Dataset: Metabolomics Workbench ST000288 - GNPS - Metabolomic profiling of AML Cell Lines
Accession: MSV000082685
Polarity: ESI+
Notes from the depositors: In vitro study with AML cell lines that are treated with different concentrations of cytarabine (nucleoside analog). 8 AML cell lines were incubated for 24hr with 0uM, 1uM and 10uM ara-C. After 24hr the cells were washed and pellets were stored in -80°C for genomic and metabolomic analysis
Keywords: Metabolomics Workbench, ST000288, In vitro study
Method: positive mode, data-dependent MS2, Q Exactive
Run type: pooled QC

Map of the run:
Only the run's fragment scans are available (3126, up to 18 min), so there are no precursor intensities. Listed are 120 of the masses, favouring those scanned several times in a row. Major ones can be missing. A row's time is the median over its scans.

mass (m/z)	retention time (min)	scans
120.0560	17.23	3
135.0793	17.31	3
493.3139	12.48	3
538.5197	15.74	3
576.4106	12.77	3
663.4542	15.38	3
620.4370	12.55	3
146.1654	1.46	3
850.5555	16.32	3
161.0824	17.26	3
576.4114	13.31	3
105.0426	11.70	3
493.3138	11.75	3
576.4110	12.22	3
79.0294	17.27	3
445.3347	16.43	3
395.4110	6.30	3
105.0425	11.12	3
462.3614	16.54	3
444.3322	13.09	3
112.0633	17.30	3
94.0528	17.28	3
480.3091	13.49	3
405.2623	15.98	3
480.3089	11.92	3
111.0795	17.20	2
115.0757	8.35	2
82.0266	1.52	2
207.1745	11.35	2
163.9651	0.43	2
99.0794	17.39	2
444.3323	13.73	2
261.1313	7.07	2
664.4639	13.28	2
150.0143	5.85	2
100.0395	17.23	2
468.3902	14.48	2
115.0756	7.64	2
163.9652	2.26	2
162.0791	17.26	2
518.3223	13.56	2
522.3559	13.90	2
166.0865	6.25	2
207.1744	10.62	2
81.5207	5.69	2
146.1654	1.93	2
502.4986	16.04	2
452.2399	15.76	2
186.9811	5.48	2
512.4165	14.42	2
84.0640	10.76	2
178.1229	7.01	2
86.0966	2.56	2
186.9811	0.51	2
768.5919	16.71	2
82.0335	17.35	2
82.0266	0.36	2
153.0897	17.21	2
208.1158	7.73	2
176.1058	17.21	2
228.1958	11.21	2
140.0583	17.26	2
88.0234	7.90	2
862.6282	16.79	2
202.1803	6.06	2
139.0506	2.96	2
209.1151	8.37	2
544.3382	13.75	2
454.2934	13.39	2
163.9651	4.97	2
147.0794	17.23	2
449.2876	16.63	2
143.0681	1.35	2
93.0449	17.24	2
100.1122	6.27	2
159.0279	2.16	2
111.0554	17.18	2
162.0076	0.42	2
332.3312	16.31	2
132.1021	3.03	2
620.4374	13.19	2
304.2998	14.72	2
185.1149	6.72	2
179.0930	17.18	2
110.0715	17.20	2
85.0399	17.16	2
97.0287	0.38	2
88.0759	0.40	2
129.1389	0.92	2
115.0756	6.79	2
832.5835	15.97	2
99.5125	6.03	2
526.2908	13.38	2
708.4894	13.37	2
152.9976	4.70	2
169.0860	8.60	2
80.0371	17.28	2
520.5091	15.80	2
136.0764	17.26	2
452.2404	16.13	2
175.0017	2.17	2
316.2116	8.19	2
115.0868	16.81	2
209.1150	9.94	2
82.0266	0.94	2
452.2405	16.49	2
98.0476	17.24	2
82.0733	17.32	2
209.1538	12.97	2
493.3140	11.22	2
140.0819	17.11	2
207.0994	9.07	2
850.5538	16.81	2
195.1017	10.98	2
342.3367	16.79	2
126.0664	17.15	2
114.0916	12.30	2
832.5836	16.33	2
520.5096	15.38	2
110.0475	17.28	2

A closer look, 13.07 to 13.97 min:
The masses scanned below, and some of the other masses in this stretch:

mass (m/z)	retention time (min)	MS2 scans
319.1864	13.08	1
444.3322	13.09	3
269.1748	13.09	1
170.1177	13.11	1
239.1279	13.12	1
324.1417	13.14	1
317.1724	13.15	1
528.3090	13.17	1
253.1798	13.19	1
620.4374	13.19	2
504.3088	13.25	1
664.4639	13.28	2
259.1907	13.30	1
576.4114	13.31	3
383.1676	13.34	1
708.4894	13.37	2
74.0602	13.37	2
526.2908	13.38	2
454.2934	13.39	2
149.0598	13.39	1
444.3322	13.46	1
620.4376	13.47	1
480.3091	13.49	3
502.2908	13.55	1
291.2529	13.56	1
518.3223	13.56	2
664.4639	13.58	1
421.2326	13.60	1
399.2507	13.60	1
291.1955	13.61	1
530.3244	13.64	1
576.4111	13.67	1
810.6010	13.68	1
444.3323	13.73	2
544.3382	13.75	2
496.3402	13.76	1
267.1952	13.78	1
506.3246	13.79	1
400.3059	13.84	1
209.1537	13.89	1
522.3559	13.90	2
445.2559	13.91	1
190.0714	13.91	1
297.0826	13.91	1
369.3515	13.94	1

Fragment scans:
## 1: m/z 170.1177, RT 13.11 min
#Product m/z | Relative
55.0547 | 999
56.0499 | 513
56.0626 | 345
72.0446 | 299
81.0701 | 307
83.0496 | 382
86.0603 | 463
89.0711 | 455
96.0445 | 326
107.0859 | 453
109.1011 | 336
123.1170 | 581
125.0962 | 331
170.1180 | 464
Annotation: Likely formula C9H15NO2 ([M+H]+, ion C9H16NO2+). Confidence 0.80.
Peak formulas, by exact mass:
  170.1180: C9H16NO2+ (precursor)
  125.0962: C8H13O+ (CH3NO lost)
  109.1011: C8H13+ (CH3NO2 lost)
  107.0859: C8H11+ (CH5NO2 lost)
  96.0445: C5H6NO+ (C4H10O lost)
  86.0603: C4H8NO+ (C5H8O lost)
  83.0496: C5H7O+ (C4H9NO lost)
  81.0701: C6H9+ (C3H7NO2 lost)
  72.0446: C3H6NO+ (C6H10O lost)
  56.0499: C3H6N+
  55.0547: C4H7+
Possible structures for C9H15NO2 [M+H]+ (probability):
  CC(C)=CCCC(C)=C[N+](=O)[O-] (in silico): 0.11
  not listed: 0.89

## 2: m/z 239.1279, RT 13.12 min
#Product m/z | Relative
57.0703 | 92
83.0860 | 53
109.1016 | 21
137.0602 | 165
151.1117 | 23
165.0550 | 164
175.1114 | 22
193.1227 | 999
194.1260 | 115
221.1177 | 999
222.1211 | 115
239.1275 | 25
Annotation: Likely formula C13H18O4 ([M+H]+, ion C13H19O4+). Confidence 0.97.
Peak formulas, by exact mass:
  239.1275: C13H19O4+ (precursor)
  221.1177: C13H17O3+ (H2O lost)
  193.1227: C12H17O2+ (CH2O2 lost)
  165.0550: C9H9O3+ (C4H10O lost)
  137.0602: C8H9O2+
  83.0860: C6H11+
  57.0703: C4H9+

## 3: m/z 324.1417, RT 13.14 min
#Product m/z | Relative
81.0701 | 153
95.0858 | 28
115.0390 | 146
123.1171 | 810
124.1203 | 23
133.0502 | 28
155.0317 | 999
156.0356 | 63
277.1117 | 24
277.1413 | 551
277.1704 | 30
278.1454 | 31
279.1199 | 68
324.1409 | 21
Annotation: Likely formula C14H23NO6 ([M+Na]+, ion C14H23NNaO6+). Confidence 0.97. Class: Fatty Acyls.
Peak formulas, by exact mass:
  324.1409: C14H23NNaO6+ (precursor)
  279.1199: C13H20NaO5+ (CH3NO lost)
  155.0317: C5H8NaO4+
  123.1171: C9H15+
  115.0390: C5H7O3+
  81.0701: C6H9+

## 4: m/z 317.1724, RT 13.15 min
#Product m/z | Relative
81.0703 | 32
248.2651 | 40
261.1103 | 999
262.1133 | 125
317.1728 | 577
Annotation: Composition C17H26NaO4+; not identified further. Confidence 0.93.
Peak formulas, by exact mass:
  317.1728: C17H26NaO4+ (precursor)
  261.1103: C13H18NaO4+ (C4H8 lost)

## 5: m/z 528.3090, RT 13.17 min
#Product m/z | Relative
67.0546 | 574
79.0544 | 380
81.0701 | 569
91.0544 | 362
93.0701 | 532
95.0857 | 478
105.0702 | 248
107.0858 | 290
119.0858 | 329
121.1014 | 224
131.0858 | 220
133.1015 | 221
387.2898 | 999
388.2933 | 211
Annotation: LPE 22:5, C27H46NO7P, [M+H]+; lysophosphatidylethanolamine by its class-specific fragments.
Peak formulas, by exact mass:
  387.2898: C25H39O3+
  133.1015: C10H13+
  131.0858: C10H11+
  121.1014: C9H13+
  119.0858: C9H11+
  107.0858: C8H11+
  105.0702: C8H9+
  95.0857: C7H11+
  93.0701: C7H9+
  91.0544: C7H7+
  81.0701: C6H9+
  79.0544: C6H7+
  67.0546: C5H7+

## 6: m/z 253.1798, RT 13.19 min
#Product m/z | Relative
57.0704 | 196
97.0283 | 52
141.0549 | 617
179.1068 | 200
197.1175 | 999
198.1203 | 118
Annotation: Likely formula C15H24O3 ([M+H]+, ion C15H25O3+). Confidence 0.93.
Peak formulas, by exact mass:
  197.1175: C11H17O3+ (C4H8 lost)
  179.1068: C11H15O2+ (C4H10O lost)
  141.0549: C7H9O3+
  97.0283: C5H5O2+
  57.0704: C4H9+
Possible structures for C15H24O3 [M+H]+ (probability):
  5,7-ditert-butyl-8-oxabicyclo[3.2.1]octane-3,6-dione, CC(C)(C)C1C(=O)C2(C(C)(C)C)CC(=O)CC1O2: 0.09
  CC(C)(C)CC(=O)C=CC=CC(=O)OC(C)(C)C (in silico): 0.04
  not listed: 0.87

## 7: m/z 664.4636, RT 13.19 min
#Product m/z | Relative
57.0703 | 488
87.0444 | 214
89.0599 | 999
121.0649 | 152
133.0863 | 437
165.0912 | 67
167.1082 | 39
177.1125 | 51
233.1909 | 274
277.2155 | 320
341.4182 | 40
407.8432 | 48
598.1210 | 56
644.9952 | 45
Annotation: Likely formula C34H62O11 ([M+NH4]+, ion C34H66NO11+). Confidence 0.96.
Peak formulas, by exact mass:
  233.1909: C16H25O+
  177.1125: C8H17O4+
  165.0912: C10H13O2+
  133.0863: C6H13O3+
  121.0649: C8H9O+
  89.0599: C4H9O2+
  87.0444: C4H7O2+
  57.0703: C4H9+
Possible structures for C34H62O11 [M+NH4]+ (probability):
  Oxtoxynol-10, CC(C)(C)CC(C)(C)c1ccc(OCCOCCOCCOCCOCCOCCOCCOCCOCCOCCO)cc1: 0.48
  CCCCCCCCc1ccc(OCCOCCOCCOCCOCCOCCOCCOCCOCCOCCO)cc1: 0.10
  not listed: 0.42

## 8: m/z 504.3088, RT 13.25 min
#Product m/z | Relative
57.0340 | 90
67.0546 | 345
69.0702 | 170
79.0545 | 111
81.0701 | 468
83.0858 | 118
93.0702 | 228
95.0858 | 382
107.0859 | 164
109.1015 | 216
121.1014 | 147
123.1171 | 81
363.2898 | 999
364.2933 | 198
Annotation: LPE 20:3, C25H46NO7P, [M+H]+; lysophosphatidylethanolamine by its class-specific fragments.
Peak formulas, by exact mass:
  363.2898: C23H39O3+
  123.1171: C9H15+
  121.1014: C9H13+
  109.1015: C8H13+
  107.0859: C8H11+
  95.0858: C7H11+
  93.0702: C7H9+
  83.0858: C6H11+
  81.0701: C6H9+
  79.0545: C6H7+
  69.0702: C5H9+
  67.0546: C5H7+
  57.0340: C3H5O+

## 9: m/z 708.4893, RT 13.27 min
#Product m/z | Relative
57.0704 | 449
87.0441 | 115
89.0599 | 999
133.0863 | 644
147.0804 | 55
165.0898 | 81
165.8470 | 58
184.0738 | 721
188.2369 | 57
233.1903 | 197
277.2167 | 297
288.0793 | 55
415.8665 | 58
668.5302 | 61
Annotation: Unknown.

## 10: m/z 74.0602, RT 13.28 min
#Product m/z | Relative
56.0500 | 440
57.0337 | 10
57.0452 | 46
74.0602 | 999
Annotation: Best ion formula, uncertain: C3H8NO+. This scan alone may not settle the call. Confidence 0.87.
Peak formulas, by exact mass:
  74.0602: C3H8NO+ (precursor)
  56.0500: C3H6N+ (H2O lost)
Possible structures for C3H7NO [M+H]+ (probability):
  2-aminoprop-2-en-1-ol, C=C(N)CO: 0.12
  N-Methylacetamide, CNC(C)=O: 0.09
  Propanamide, CCC(N)=O: 0.07
  3-aminoprop-2-en-1-ol, NC=CCO: 0.06
  Aminoacetone, CC(=O)CN: 0.06
  not listed: 0.60

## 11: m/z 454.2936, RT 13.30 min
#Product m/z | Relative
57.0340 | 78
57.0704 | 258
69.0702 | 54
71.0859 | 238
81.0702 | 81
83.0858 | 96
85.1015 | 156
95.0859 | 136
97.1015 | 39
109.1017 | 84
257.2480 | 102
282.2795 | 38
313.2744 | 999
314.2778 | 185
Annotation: LPE 16:0, C21H44NO7P, [M+H]+; lysophosphatidylethanolamine by its class-specific fragments.
Peak formulas, by exact mass:
  313.2744: C19H37O3+
  257.2480: C16H33O2+
  109.1017: C8H13+
  95.0859: C7H11+
  85.1015: C6H13+
  83.0858: C6H11+
  81.0702: C6H9+
  71.0859: C5H11+
  69.0702: C5H9+
  57.0704: C4H9+
  57.0340: C3H5O+

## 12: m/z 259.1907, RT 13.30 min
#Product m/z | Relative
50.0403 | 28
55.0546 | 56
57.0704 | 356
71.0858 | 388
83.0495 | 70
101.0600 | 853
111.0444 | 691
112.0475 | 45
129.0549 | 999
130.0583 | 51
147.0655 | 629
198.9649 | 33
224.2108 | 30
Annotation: [M+H]+ of C14H26O4; probably Mono(2-ethylhexyl) adipate, CCCCC(CC)COC(=O)CCCCC(=O)O or a near isomer. Confidence 0.83. Class: Fatty Acyls.
Peak formulas, by exact mass:
  147.0655: C6H11O4+
  129.0549: C6H9O3+
  111.0444: C6H7O2+
  101.0600: C5H9O2+
  83.0495: C5H7O+
  71.0858: C5H11+
  57.0704: C4H9+
  55.0546: C4H7+
Possible structures for C14H26O4 [M+H]+ (probability):
  Mono(2-ethylhexyl) adipate, CCCCC(CC)COC(=O)CCCCC(=O)O: 0.40
  Diisobutyl adipate, CC(C)COC(=O)CCCCC(=O)OCC(C)C: 0.04
  not listed: 0.56

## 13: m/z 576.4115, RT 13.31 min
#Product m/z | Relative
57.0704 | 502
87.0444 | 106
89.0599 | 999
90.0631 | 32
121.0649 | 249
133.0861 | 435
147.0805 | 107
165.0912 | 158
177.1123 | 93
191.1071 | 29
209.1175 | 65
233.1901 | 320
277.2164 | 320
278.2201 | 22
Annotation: Tentatively Anapoe-X-114, CC(C)(C)CC(C)(C)c1ccc(OCCOCCOCCOCCOCCOCCOCCOCCO)cc1 (C30H54O9, [M+NH4]+). Confidence 0.52.
Peak formulas, by exact mass:
  277.2164: C18H29O2+
  233.1901: C16H25O+
  209.1175: C12H17O3+
  177.1123: C8H17O4+
  165.0912: C10H13O2+
  147.0805: C10H11O+
  133.0861: C6H13O3+
  121.0649: C8H9O+
  89.0599: C4H9O2+
  87.0444: C4H7O2+
  57.0704: C4H9+
Possible structures for C30H54O9 [M+NH4]+ (probability):
  Anapoe-X-114, CC(C)(C)CC(C)(C)c1ccc(OCCOCCOCCOCCOCCOCCOCCOCCO)cc1: 0.52
  CCCCCCCCc1ccc(OCCOCCOCCOCCOCCOCCOCCOCCO)cc1: 0.11
  not listed: 0.37

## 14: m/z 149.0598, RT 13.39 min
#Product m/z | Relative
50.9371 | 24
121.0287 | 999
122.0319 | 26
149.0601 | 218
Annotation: Likely formula C9H8O2 ([M+H]+, ion C9H9O2+). Confidence 0.88.
Peak formulas, by exact mass:
  149.0601: C9H9O2+ (precursor)
  121.0287: C7H5O2+ (C2H4 lost)

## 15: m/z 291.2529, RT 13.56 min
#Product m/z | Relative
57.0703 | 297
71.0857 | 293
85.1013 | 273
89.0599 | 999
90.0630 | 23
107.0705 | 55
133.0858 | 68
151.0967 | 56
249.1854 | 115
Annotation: Tentatively 2-[2-(2-decoxyethoxy)ethoxy]ethanol, CCCCCCCCCCOCCOCCOCCO or a related isomer (C16H34O4, [M+H]+). Confidence 0.54. Class: Organooxygen compounds.
Peak formulas, by exact mass:
  151.0967: C6H15O4+
  107.0705: C4H11O3+
  85.1013: C6H13+
  71.0857: C5H11+
  57.0703: C4H9+

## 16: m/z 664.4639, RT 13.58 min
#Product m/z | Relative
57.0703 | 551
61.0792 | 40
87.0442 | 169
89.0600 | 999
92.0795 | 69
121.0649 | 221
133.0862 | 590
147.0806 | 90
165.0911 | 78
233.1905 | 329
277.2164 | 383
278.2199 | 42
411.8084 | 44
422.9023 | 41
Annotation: Likely formula C34H62O11 ([M+NH4]+, ion C34H66NO11+). Confidence 0.96.
Peak formulas, by exact mass:
  277.2164: C18H29O2+
  233.1905: C16H25O+
  165.0911: C10H13O2+
  147.0806: C10H11O+
  133.0862: C6H13O3+
  121.0649: C8H9O+
  89.0600: C4H9O2+
  87.0442: C4H7O2+
  57.0703: C4H9+
Possible structures for C34H62O11 [M+NH4]+ (probability):
  Oxtoxynol-10, CC(C)(C)CC(C)(C)c1ccc(OCCOCCOCCOCCOCCOCCOCCOCCOCCOCCO)cc1: 0.48
  CCCCCCCCc1ccc(OCCOCCOCCOCCOCCOCCOCCOCCOCCOCCO)cc1: 0.10
  not listed: 0.42

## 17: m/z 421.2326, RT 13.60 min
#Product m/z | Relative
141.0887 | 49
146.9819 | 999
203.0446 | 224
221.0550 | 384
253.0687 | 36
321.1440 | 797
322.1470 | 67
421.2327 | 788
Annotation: Likely formula C18H39O7P ([M+Na]+, ion C18H39NaO7P+). Confidence 1.00. Class: Organic phosphoric acids and derivatives.
Peak formulas, by exact mass:
  421.2327: C18H39NaO7P+ (precursor)
  321.1440: C12H27NaO6P+
  221.0550: C6H15NaO5P+
  203.0446: C6H13NaO4P+
  146.9819: C2H5NaO4P+
  141.0887: C6H14NaO2+
Possible structures for C18H39O7P [M+Na]+ (probability):
  Tri(butoxyethyl)phosphate, CCCCOCCOP(=O)(OCCOCCCC)OCCOCCCC: 0.17
  not listed: 0.83

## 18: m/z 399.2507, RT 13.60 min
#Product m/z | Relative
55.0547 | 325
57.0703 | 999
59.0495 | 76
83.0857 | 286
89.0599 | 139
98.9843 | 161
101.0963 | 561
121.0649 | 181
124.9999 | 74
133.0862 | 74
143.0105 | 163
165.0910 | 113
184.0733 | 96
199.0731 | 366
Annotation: Comes out with scan 17, and the two masses fit one molecule, C18H39O7P, as [M+Na]+ there and [M+H]+ here. Neutral formula C18H39O7P ([M+H]+); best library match Tri(butoxyethyl)phosphate, SMILES CCCCOCCOP(=O)(OCCOCCCC)OCCOCCCC. (Organic acids and derivatives / Organic phosphoric acids and derivatives).
Peak formulas, by exact mass:
  199.0731: C6H16O5P+
  143.0105: C2H8O5P+
  124.9999: C2H6O4P+
  101.0963: C6H13O+ from *CCOCCCC
  98.9843: H4O4P+
  89.0599: C4H9O2+
  83.0857: C6H11+
  59.0495: C3H7O+
  57.0703: C4H9+ from *CCCC
  55.0547: C4H7+

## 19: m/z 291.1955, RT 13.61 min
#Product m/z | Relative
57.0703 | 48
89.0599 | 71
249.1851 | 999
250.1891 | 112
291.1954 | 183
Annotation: Composition C18H27O3+; not identified further. Confidence 0.98.
Peak formulas, by exact mass:
  291.1954: C18H27O3+ (precursor)
  249.1851: C16H25O2+ (C2H2O lost)
  57.0703: C4H9+

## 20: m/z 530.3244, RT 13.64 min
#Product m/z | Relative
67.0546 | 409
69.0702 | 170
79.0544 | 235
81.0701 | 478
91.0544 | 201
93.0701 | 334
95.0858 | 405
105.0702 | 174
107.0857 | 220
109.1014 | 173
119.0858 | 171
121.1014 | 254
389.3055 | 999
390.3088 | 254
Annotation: LPE 22:4, C27H48NO7P, [M+H]+; lysophosphatidylethanolamine by its class-specific fragments. Double-bond position and branching are not determined.
Peak formulas, by exact mass:
  389.3055: C25H41O3+
  121.1014: C9H13+
  119.0858: C9H11+
  109.1014: C8H13+
  107.0857: C8H11+
  105.0702: C8H9+
  95.0858: C7H11+
  93.0701: C7H9+
  91.0544: C7H7+
  81.0701: C6H9+
  79.0544: C6H7+
  69.0702: C5H9+
  67.0546: C5H7+

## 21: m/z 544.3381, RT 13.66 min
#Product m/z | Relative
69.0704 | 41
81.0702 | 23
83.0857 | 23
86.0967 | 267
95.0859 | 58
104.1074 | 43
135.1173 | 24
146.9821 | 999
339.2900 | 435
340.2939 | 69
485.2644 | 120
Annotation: Probably LPC 18:1, C26H52NO7P, as [M+Na]+. Confidence 0.89.
Peak formulas, by exact mass:
  485.2644: C23H43NaO7P+ (C3H9N lost)
  339.2900: C21H39O3+
  146.9821: C2H5NaO4P+
  104.1074: C5H14NO+
  95.0859: C7H11+
  86.0967: C5H12N+
  69.0704: C5H9+

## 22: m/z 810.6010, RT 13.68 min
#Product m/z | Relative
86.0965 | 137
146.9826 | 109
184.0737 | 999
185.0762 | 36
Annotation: Likely formula C46H84NO8P ([M+H]+, ion C46H85NO8P+). Confidence 0.92. Class: Glycerophospholipids.
Peak formulas, by exact mass:
  184.0737: C5H15NO4P+
  86.0965: C5H12N+

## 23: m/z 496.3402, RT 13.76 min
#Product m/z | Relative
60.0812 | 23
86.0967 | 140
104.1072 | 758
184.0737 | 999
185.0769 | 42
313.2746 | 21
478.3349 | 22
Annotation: [M+H]+ of LPC 16:0, C24H50NO7P (rule-based lipid annotation). Branching and the place of the chain on the backbone are not determined.
Peak formulas, by exact mass:
  184.0737: C5H15NO4P+
  104.1072: C5H14NO+
  86.0967: C5H12N+

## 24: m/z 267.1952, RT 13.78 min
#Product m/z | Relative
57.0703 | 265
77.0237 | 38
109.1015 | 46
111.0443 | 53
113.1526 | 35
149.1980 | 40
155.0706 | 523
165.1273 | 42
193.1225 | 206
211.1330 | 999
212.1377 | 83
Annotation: Composition C16H27O3+; not identified further. Confidence 0.99.
Peak formulas, by exact mass:
  211.1330: C12H19O3+ (C4H8 lost)
  193.1225: C12H17O2+ (C4H10O lost)
  165.1273: C11H17O+
  155.0706: C8H11O3+
  111.0443: C6H7O2+
  109.1015: C8H13+
  57.0703: C4H9+

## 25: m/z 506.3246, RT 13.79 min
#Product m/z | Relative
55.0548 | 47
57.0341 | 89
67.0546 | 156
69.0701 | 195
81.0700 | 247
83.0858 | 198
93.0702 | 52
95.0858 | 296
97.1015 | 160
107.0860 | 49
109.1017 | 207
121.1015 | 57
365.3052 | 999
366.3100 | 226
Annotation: lysophosphatidylethanolamine; LPE 20:2; C25H48NO7P; [M+H]+.
Peak formulas, by exact mass:
  365.3052: C23H41O3+
  121.1015: C9H13+
  109.1017: C8H13+
  107.0860: C8H11+
  97.1015: C7H13+
  95.0858: C7H11+
  93.0702: C7H9+
  83.0858: C6H11+
  81.0700: C6H9+
  69.0701: C5H9+
  67.0546: C5H7+
  57.0341: C3H5O+
  55.0548: C4H7+

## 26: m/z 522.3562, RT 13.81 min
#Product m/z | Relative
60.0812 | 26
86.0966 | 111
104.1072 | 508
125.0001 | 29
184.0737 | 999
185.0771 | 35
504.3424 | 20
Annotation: Level 3: LPC 18:1 | C26H52NO7P | [M+H]+. Double-bond position and branching are not determined.
Peak formulas, by exact mass:
  184.0737: C5H15NO4P+
  104.1072: C5H14NO+
  86.0966: C5H12N+

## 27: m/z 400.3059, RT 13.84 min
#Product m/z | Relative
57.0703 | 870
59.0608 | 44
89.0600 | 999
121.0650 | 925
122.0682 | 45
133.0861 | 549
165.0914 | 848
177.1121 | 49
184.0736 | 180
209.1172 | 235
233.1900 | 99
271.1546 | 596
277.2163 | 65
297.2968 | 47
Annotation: Likely Triton X-45(n=4), CC(C)(C)CC(C)(C)c1ccc(OCCOCCOCCOCCO)cc1 (C22H38O5, [M+NH4]+). Confidence 0.72. Class: Benzene and substituted derivatives.
Peak formulas, by exact mass:
  271.1546: C14H23O5+ from *c1ccc(OCCOCCOCCOCCO)cc1
  209.1172: C12H17O3+
  165.0914: C10H13O2+
  121.0650: C8H9O+
  57.0703: C4H9+ from *C(C)(C)C
Possible structures for C22H38O5 [M+NH4]+ (probability):
  Triton X-45(n=4), CC(C)(C)CC(C)(C)c1ccc(OCCOCCOCCOCCO)cc1: 0.72
  not listed: 0.28

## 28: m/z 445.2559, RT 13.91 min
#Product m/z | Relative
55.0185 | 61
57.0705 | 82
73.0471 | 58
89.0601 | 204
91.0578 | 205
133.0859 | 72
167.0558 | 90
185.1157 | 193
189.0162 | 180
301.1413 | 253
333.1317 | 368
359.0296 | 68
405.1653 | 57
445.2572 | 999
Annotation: Best ion formula, uncertain: C24H38NaO6+. Confidence 0.72.
Peak formulas, by exact mass:
  445.2572: C24H38NaO6+ (precursor)
  333.1317: C16H22NaO6+
  301.1413: C16H22NaO4+
  189.0162: C8H6NaO4+
  185.1157: C8H18NaO3+
  167.0558: C5H11O6+
  57.0705: C4H9+
  55.0185: C3H3O+

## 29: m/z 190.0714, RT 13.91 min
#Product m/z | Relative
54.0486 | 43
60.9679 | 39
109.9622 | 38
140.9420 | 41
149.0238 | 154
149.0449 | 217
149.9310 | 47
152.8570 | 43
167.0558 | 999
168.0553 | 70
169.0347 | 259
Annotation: Likely siloxane background ion. Confidence 0.95.

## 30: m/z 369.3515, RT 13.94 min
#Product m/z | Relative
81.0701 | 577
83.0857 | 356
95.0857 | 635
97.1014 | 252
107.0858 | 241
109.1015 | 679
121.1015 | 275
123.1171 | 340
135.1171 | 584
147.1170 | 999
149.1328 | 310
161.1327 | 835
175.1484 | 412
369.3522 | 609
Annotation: Composition C27H45+; not identified further. Confidence 1.00. Class: Steroids and steroid derivatives.
Peak formulas, by exact mass:
  369.3522: C27H45+ (precursor)
  175.1484: C13H19+
  161.1327: C12H17+
  149.1328: C11H17+
  147.1170: C11H15+
  135.1171: C10H15+
  123.1171: C9H15+
  121.1015: C9H13+
  109.1015: C8H13+
  107.0858: C8H11+
  97.1014: C7H13+
  95.0857: C7H11+
  83.0857: C6H11+
  81.0701: C6H9+

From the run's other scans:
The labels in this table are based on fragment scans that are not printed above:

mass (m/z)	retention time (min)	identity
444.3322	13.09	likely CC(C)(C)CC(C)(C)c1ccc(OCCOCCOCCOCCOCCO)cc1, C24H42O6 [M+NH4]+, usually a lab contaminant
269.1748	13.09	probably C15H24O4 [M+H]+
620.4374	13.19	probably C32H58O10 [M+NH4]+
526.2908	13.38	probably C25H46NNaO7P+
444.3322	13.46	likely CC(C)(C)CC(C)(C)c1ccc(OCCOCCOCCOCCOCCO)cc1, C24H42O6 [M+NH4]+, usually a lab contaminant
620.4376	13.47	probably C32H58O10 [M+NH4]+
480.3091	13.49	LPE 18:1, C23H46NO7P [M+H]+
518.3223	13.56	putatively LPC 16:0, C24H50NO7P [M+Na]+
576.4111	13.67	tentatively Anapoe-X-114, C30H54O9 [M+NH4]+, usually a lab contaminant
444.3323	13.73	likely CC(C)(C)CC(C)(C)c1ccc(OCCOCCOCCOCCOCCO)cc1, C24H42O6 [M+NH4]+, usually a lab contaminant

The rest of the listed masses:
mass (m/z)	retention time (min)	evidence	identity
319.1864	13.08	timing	probably [M+NH4]+ of the molecule that gives 324.1417 (C14H23NO6)
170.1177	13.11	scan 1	probably C9H15NO2 [M+H]+
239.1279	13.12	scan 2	probably C13H18O4 [M+H]+
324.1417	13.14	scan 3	probably C14H23NO6 [M+Na]+
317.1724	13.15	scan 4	C17H26NaO4+
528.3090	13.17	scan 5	LPE 22:5, C27H46NO7P [M+H]+
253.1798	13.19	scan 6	probably C15H24O3 [M+H]+
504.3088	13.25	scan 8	LPE 20:3, C25H46NO7P [M+H]+
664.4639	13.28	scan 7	probably C34H62O11 [M+NH4]+
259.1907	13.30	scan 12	likely Mono(2-ethylhexyl) adipate or an isomer, C14H26O4 [M+H]+, usually a lab contaminant
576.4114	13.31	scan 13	tentatively Anapoe-X-114, C30H54O9 [M+NH4]+, usually a lab contaminant
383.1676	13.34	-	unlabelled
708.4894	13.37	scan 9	unlabelled
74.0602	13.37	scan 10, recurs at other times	tentatively C3H8NO+ (perhaps background, or a peak's tail)
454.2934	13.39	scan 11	LPE 16:0, C21H44NO7P [M+H]+
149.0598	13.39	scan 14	probably C9H8O2 [M+H]+
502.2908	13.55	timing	probably [M+Na]+ of the molecule that gives 480.3091 (LPE 18:1)
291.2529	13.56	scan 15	tentatively 2-[2-(2-decoxyethoxy)ethoxy]ethanol or an isomer, C16H34O4 [M+H]+, usually a lab contaminant
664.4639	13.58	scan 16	probably C34H62O11 [M+NH4]+
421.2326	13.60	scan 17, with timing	probably [M+Na]+ of the molecule that gives 399.2507 (putatively Tri(butoxyethyl)phosphate), usually a lab contaminant
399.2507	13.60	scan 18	putatively Tri(butoxyethyl)phosphate, C18H39O7P [M+H]+, usually a lab contaminant
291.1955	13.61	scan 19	C18H27O3+
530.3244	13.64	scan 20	LPE 22:4, C27H48NO7P [M+H]+
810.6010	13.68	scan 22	probably C46H84NO8P [M+H]+
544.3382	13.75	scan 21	likely LPC 18:1, C26H52NO7P [M+Na]+
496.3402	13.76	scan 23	LPC 16:0, C24H50NO7P [M+H]+
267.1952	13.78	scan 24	C16H27O3+
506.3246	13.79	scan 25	LPE 20:2, C25H48NO7P [M+H]+
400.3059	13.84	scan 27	likely Triton X-45(n=4), C22H38O5 [M+NH4]+, usually a lab contaminant
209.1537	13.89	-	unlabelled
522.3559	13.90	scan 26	LPC 18:1, C26H52NO7P [M+H]+
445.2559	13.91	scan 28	tentatively C24H38NaO6+
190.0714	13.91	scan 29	probably a siloxane background ion
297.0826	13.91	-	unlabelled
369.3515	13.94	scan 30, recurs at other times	C27H45+ (perhaps background, or a peak's tail)

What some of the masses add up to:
- At 13.14 min, 2 masses probably come from one molecule, C14H23NO6: 324.1417 [M+Na]+ and 319.1864 [M+NH4]+.
- At 13.49 min, 2 masses probably come from one molecule, LPE 18:1 (C23H46NO7P): 480.3091 [M+H]+ and 502.2908 [M+Na]+.
- At 13.60 min, 2 masses probably come from one molecule, putatively Tri(butoxyethyl)phosphate (C18H39O7P), usually a lab contaminant: 399.2507 [M+H]+ and 421.2326 [M+Na]+.